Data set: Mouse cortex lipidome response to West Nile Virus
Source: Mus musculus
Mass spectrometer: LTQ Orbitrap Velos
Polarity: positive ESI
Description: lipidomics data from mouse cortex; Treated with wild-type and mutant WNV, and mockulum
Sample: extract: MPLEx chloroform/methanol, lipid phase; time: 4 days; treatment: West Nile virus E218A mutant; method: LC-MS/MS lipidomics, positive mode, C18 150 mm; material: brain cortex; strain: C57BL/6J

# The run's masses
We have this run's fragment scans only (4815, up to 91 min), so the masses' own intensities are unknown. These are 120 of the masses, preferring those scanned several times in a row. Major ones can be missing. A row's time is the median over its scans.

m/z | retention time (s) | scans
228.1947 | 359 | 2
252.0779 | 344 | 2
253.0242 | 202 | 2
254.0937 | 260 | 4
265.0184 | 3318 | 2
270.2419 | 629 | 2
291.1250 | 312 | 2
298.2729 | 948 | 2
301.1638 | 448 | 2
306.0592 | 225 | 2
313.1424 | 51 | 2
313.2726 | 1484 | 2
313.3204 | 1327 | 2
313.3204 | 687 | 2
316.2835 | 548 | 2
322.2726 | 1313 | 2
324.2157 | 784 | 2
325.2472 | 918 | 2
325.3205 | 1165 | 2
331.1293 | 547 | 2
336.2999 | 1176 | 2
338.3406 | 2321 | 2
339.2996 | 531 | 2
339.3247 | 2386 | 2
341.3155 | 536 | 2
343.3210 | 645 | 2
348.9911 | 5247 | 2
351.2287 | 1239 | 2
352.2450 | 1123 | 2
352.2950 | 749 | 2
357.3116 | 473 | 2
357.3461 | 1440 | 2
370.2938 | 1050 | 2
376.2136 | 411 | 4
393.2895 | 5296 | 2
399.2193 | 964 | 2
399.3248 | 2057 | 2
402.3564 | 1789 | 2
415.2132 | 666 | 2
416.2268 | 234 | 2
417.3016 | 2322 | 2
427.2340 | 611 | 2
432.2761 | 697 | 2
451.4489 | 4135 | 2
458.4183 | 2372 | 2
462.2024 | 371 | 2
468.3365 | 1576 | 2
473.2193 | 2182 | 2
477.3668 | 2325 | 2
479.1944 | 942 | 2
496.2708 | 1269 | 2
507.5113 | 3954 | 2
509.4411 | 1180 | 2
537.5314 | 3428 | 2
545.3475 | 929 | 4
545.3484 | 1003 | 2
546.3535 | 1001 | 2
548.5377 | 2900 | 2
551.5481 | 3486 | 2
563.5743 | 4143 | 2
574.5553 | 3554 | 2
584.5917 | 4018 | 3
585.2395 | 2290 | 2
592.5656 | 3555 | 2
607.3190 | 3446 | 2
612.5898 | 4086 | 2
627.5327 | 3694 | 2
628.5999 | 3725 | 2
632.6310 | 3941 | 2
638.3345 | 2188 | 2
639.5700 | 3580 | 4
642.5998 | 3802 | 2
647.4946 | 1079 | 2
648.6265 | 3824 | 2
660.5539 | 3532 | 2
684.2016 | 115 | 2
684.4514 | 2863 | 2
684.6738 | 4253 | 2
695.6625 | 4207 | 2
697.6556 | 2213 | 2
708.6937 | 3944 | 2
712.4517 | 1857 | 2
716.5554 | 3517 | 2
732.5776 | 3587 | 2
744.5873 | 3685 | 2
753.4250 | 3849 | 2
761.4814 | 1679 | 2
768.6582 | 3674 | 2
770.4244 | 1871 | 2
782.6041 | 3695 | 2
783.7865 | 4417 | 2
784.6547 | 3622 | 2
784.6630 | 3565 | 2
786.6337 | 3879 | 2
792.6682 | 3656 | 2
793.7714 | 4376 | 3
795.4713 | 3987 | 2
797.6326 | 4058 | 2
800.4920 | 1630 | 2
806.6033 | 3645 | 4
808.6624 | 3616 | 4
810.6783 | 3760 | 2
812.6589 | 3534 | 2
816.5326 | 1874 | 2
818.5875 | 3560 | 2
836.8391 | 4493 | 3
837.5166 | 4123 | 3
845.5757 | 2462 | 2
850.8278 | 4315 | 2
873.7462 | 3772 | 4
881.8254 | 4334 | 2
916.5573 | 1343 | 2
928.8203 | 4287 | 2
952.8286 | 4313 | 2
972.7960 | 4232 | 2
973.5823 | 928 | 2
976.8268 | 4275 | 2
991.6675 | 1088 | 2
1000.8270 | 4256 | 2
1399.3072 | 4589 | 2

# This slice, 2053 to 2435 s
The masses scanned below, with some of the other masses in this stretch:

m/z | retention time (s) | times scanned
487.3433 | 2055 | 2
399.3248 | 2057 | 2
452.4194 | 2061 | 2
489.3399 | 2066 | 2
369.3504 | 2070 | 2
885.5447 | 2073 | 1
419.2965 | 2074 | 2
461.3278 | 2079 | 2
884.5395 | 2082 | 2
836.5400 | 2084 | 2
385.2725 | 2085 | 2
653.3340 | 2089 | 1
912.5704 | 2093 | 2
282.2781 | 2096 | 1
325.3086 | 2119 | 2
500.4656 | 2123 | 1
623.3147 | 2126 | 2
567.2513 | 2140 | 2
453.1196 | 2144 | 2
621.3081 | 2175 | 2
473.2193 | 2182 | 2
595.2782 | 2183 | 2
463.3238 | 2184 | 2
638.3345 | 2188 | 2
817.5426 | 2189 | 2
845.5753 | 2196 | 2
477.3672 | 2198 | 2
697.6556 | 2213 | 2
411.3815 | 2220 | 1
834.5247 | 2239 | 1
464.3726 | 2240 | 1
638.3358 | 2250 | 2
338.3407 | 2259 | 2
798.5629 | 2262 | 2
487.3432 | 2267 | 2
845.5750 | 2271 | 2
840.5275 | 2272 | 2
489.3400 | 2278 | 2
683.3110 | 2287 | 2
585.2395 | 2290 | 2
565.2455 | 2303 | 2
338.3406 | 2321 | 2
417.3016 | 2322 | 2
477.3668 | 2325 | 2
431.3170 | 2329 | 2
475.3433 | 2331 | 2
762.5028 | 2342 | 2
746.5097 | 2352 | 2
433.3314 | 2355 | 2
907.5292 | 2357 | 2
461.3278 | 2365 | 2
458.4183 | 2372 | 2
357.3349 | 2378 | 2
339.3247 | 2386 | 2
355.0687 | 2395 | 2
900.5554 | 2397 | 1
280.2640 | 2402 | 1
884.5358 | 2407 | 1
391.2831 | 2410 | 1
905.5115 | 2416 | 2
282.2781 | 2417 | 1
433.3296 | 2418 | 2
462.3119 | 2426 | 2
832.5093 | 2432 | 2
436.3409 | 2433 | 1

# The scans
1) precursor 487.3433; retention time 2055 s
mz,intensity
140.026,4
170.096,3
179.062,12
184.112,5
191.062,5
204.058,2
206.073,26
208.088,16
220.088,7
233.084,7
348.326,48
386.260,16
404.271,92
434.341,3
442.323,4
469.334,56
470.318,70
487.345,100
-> Precursor loses NH3 to 470.318, H2O to 469.334. Ranked ion formulas (unconfirmed): C30H48ClN2O+ 0.53. The first would be C30H47ClN2O as [M+H]+. Assuming C30H48ClN2O+: fragments: 470.318 C30H45ClNO+, 469.334 C30H46ClN2+, 442.323 C29H45ClN+, 404.271 C25H39ClNO+, 386.260 C25H37ClN+, 348.326 C23H42NO+, 233.084 C13H14ClN2+, 220.088 C13H15ClN+, 208.088 C12H15ClN+, 206.073 C12H13ClN+, 191.062 C12H12Cl+, 184.112 C13H14N+, 179.062 C11H12Cl+, 140.026 C7H7ClN+. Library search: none.

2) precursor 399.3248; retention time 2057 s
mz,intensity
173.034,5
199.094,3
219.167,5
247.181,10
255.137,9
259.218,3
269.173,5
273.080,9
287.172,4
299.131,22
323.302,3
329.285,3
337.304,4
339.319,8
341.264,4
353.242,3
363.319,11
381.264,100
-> Best ion formula, uncertain: C27H43O2+. This scan alone may not settle the call. Some main peaks are unassigned, so the spectrum may be mixed.

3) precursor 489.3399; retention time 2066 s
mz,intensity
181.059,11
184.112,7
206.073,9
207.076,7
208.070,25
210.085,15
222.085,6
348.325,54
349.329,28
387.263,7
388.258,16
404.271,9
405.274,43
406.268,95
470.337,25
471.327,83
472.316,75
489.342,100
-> Precursor loses NH3 to 472.316. No confident formula. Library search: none.

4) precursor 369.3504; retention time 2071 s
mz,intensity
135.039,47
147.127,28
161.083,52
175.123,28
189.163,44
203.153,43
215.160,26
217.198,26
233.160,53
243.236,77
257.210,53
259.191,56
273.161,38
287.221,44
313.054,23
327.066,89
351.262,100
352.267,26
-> Ion formula C27H45+; adduct and structure open. This scan alone may not settle the call. Some main peaks are unassigned, so the spectrum may be mixed.

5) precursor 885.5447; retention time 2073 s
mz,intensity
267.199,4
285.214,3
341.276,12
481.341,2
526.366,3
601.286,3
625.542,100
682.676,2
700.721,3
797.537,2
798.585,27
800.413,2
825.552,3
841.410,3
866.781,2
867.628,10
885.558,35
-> Tentatively the lipid PI 38:5 (C47H81O13P, [M+H]+). This scan alone may not settle the call.
Assigned peaks: m/z 625.542 C38H73O6+

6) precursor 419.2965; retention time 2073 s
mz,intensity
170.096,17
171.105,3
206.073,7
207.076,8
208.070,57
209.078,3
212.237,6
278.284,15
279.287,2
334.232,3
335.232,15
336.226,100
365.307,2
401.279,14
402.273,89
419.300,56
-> Small ions: 170.096 C12H12N+. Ranked ion formulas (unconfirmed): C21H40N4NaO3+ 0.10. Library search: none.

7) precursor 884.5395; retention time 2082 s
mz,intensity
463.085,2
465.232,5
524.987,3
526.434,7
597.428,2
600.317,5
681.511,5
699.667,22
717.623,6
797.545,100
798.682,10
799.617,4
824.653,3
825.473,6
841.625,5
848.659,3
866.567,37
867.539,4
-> Best ion formula, uncertain: C50H79NO10P+. This scan alone may not settle the call.
Assigned peaks: m/z 797.545 C48H78O7P+ (C2HNO3 lost) | m/z 825.473 C47H70O10P+ (C3H9N lost)

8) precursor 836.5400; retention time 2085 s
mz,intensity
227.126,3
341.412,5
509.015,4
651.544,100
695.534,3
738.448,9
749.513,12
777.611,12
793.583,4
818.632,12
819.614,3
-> Best ion formula, uncertain: C46H79NO10P+.
Assigned peaks: m/z 651.544 C40H76O4P+ (C6H3NO6 lost) | m/z 738.448 C43H65NO7P+

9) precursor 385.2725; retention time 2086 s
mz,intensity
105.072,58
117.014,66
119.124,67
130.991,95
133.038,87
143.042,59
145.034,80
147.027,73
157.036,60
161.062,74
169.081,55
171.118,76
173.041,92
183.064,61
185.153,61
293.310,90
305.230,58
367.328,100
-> Best ion formula, uncertain: C25H37O3+. This scan alone may not settle the call. Some main peaks are unassigned, so the spectrum may be mixed.

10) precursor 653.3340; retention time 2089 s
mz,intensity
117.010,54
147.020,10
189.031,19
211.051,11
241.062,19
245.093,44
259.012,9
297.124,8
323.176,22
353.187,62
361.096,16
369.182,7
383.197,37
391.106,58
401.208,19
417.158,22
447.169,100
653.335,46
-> Best ion formula, uncertain: C34H55O8P2+.
Assigned peaks: m/z 147.020 C5H8O3P+ | m/z 189.031 C7H10O4P+ | m/z 211.051 C10H12O3P+ | m/z 241.062 C11H14O4P+ | m/z 245.093 C11H18O4P+ | m/z 259.012 C6H13O7P2+ | m/z 297.124 C15H22O4P+ | m/z 323.176 C18H28O3P+ | m/z 353.187 C19H30O4P+ | m/z 361.096 C15H23O6P2+ | m/z 369.182 C19H30O5P+ | m/z 383.197 C20H32O5P+ | m/z 391.106 C16H25O7P2+ | m/z 417.158 C19H31O6P2+ | m/z 447.169 C20H33O7P2+ | m/z 653.335 C34H55O8P2+ precursor

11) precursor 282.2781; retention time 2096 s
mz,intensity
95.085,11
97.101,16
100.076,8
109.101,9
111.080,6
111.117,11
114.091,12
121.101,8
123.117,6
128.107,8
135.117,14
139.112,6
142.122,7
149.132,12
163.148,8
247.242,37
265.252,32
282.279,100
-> Tentatively the lipid FA 18:1 amide (C18H35NO, [M+H]+).
Assigned peaks: m/z 95.085 C7H11+ (C11H25NO lost) | m/z 97.101 C7H13+ (C11H23NO lost) | m/z 100.076 C5H10NO+ (C13H26 lost) | m/z 109.101 C8H13+ (C10H23NO lost) | m/z 111.080 C7H11O+ (C11H25N lost) | m/z 111.117 C8H15+ (C10H21NO lost) | m/z 114.091 C6H12NO+ (C12H24 lost) | m/z 121.101 C9H13+ | m/z 123.117 C9H15+ (C9H21NO lost) | m/z 128.107 C7H14NO+ (C11H22 lost) | m/z 135.117 C10H15+ | m/z 139.112 C9H15O+ (C9H21N lost) | m/z 142.122 C8H16NO+ (C10H20 lost) | m/z 149.132 C11H17+ | m/z 247.242 C18H31+ (H2O + NH3 lost) | m/z 265.252 C18H33O+ (NH3 lost) | m/z 282.279 C18H36NO+ precursor

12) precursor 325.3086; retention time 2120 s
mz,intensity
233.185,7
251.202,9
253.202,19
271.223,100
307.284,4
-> Ion formula C21H41O2+; adduct and structure open. This scan alone may not settle the call. Some main peaks are unassigned, so the spectrum may be mixed.

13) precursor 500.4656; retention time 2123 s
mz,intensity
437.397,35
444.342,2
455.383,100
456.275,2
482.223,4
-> Best ion formula, uncertain: C30H62NO4+. This scan alone may not settle the call. Some main peaks are unassigned, so the spectrum may be mixed.

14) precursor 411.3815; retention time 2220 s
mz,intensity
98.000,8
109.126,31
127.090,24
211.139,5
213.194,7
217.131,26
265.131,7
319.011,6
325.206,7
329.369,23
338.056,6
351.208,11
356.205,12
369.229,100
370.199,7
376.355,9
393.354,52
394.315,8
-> Best ion formula, uncertain: C26H51O3+. This scan alone may not settle the call. Some main peaks are unassigned, so the spectrum may be mixed.

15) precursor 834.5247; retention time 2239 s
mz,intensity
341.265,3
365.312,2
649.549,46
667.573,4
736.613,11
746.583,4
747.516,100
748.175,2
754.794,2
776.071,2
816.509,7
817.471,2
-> Best ion formula, uncertain: C46H77NO10P+.

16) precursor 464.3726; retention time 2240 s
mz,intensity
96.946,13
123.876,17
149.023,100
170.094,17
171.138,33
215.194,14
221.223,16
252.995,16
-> Ion C28H50NO4+, likely [M+NH4]+ of C28H46O4; structure open. Class: Benzene and substituted derivatives.
Assigned peaks: m/z 149.023 C8H5O3+ | m/z 171.138 C10H19O2+

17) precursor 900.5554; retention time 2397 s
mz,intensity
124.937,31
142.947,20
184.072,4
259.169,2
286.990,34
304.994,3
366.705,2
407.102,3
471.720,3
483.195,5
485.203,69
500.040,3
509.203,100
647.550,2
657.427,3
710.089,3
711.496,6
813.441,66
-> Best ion formula, uncertain: C47H83NO13P+. Another ion of the same compound would help confirm this.

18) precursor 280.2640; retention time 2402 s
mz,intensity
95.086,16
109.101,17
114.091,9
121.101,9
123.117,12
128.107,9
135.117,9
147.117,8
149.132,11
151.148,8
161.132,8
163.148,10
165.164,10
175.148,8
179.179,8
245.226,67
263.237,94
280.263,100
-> Ion formula C18H34NO+; adduct and structure open. This scan alone may not settle the call.
Assigned peaks: m/z 95.086 C7H11+ (C11H23NO lost) | m/z 109.101 C8H13+ (C10H21NO lost) | m/z 114.091 C6H12NO+ (C12H22 lost) | m/z 121.101 C9H13+ (C9H21NO lost) | m/z 123.117 C9H15+ (C9H19NO lost) | m/z 128.107 C7H14NO+ (C11H20 lost) | m/z 135.117 C10H15+ (C8H19NO lost) | m/z 147.117 C11H15+ | m/z 149.132 C11H17+ (C7H17NO lost) | m/z 151.148 C11H19+ (C7H15NO lost) | m/z 163.148 C12H19+ (C6H15NO lost) | m/z 165.164 C12H21+ (C6H13NO lost) | m/z 179.179 C13H23+ (C5H11NO lost) | m/z 245.226 C18H29+ (H2O + NH3 lost) | m/z 263.237 C18H31O+ (NH3 lost) | m/z 280.263 C18H34NO+ precursor

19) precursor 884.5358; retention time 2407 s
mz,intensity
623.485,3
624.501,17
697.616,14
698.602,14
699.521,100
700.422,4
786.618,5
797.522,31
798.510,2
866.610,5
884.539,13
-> Best ion formula, uncertain: C46H78NO15+. This scan alone may not settle the call.

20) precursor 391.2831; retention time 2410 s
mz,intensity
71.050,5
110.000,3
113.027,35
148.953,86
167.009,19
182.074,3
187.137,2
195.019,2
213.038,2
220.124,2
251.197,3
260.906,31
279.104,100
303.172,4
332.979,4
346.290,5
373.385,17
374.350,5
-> Best ion formula, uncertain: C24H39O4+. This scan alone may not settle the call. Some main peaks are unassigned, so the spectrum may be mixed.

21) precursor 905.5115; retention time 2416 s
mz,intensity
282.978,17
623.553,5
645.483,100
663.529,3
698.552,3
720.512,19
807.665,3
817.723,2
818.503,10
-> Tentatively the lipid PI 38:6 (C47H79O13P, [M+Na]+).
Assigned peaks: m/z 720.512 C40H73NaO9+• | m/z 818.503 C44H76NaO10P+•

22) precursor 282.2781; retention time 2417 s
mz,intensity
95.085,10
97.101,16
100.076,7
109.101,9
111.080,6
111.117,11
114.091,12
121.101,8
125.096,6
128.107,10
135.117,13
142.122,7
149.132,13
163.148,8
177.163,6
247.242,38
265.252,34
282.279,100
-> Tentatively the lipid FA 18:1 amide (C18H35NO, [M+H]+).
Assigned peaks: m/z 95.085 C7H11+ (C11H25NO lost) | m/z 97.101 C7H13+ (C11H23NO lost) | m/z 100.076 C5H10NO+ (C13H26 lost) | m/z 109.101 C8H13+ (C10H23NO lost) | m/z 111.080 C7H11O+ (C11H25N lost) | m/z 111.117 C8H15+ (C10H21NO lost) | m/z 114.091 C6H12NO+ (C12H24 lost) | m/z 121.101 C9H13+ | m/z 125.096 C8H13O+ (C10H23N lost) | m/z 128.107 C7H14NO+ (C11H22 lost) | m/z 135.117 C10H15+ | m/z 142.122 C8H16NO+ (C10H20 lost) | m/z 149.132 C11H17+ | m/z 247.242 C18H31+ (H2O + NH3 lost) | m/z 265.252 C18H33O+ (NH3 lost) | m/z 282.279 C18H36NO+ precursor

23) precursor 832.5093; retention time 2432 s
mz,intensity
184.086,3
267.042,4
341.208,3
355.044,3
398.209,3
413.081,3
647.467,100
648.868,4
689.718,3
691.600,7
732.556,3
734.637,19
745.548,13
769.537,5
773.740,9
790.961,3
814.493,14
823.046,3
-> Best ion formula, uncertain: C46H75NO10P+. This scan alone may not settle the call.
Assigned peaks: m/z 647.467 C42H63O5+ (C4H12NO5P lost)

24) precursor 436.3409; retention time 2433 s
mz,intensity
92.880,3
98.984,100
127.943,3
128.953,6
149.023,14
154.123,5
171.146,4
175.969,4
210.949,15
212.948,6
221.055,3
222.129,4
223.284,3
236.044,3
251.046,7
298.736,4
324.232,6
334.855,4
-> Best ion formula, uncertain: C26H46NO4+. This scan alone may not settle the call. Some main peaks are unassigned, so the spectrum may be mixed.

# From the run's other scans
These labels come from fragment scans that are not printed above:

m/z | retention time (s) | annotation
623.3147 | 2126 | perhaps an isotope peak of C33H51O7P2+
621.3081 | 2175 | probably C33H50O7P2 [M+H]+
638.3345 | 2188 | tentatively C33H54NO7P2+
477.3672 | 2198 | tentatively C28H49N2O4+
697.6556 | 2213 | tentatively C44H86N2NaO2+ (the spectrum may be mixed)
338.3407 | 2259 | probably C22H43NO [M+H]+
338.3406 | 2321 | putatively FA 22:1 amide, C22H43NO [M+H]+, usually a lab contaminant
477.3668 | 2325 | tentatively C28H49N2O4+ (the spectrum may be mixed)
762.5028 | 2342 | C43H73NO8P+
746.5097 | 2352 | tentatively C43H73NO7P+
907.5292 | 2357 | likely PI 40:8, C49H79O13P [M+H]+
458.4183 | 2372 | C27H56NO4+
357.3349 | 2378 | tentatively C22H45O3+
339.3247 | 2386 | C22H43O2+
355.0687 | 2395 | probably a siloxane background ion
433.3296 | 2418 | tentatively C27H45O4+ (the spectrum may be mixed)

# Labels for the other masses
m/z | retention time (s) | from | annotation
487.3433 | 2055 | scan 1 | unlabelled
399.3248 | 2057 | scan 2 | tentatively C27H43O2+ (the spectrum may be mixed)
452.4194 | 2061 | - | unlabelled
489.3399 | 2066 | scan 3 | unlabelled
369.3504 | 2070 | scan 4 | probably C27H45+ (the spectrum may be mixed)
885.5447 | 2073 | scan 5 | tentatively PI 38:5, C47H81O13P [M+H]+
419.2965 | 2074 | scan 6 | unlabelled
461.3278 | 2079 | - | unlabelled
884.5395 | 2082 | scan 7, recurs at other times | tentatively C50H79NO10P+ (perhaps background, or a peak's tail)
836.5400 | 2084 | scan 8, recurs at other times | tentatively C46H79NO10P+ (perhaps background, or a peak's tail)
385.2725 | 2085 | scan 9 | tentatively C25H37O3+ (the spectrum may be mixed)
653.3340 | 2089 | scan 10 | tentatively C34H55O8P2+
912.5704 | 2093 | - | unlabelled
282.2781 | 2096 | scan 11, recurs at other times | tentatively FA 18:1 amide, C18H35NO [M+H]+, usually a lab contaminant (perhaps background, or a peak's tail)
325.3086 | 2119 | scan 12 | probably C21H41O2+ (the spectrum may be mixed)
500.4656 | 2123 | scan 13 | tentatively C30H62NO4+ (the spectrum may be mixed)
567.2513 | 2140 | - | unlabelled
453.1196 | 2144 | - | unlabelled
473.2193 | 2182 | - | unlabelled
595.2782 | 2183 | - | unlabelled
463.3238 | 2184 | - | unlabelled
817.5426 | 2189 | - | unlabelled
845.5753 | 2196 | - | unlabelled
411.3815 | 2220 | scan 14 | tentatively C26H51O3+ (the spectrum may be mixed)
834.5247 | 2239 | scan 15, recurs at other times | tentatively C46H77NO10P+ (perhaps background, or a peak's tail)
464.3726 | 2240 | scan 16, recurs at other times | probably C28H46O4 [M+NH4]+ (perhaps background, or a peak's tail)
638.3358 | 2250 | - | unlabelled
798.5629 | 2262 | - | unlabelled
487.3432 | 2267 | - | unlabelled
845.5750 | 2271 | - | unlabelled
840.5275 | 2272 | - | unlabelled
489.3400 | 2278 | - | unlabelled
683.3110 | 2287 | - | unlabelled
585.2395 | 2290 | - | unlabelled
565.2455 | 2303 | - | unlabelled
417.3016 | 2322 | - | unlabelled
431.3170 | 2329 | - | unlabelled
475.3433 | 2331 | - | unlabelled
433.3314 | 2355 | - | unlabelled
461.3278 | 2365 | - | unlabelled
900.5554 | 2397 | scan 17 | tentatively C47H83NO13P+
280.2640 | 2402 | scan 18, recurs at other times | probably C18H34NO+ (perhaps background, or a peak's tail)
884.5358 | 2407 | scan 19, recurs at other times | tentatively C46H78NO15+ (perhaps background, or a peak's tail)
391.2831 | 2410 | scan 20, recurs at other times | tentatively C24H39O4+ (the spectrum may be mixed) (perhaps background, or a peak's tail)
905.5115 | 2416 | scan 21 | tentatively PI 38:6, C47H79O13P [M+Na]+
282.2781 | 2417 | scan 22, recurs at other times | tentatively FA 18:1 amide, C18H35NO [M+H]+, usually a lab contaminant (perhaps background, or a peak's tail)
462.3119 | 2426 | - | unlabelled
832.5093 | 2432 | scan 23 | tentatively C46H75NO10P+
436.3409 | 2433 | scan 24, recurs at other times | tentatively C26H46NO4+ (the spectrum may be mixed) (perhaps background, or a peak's tail)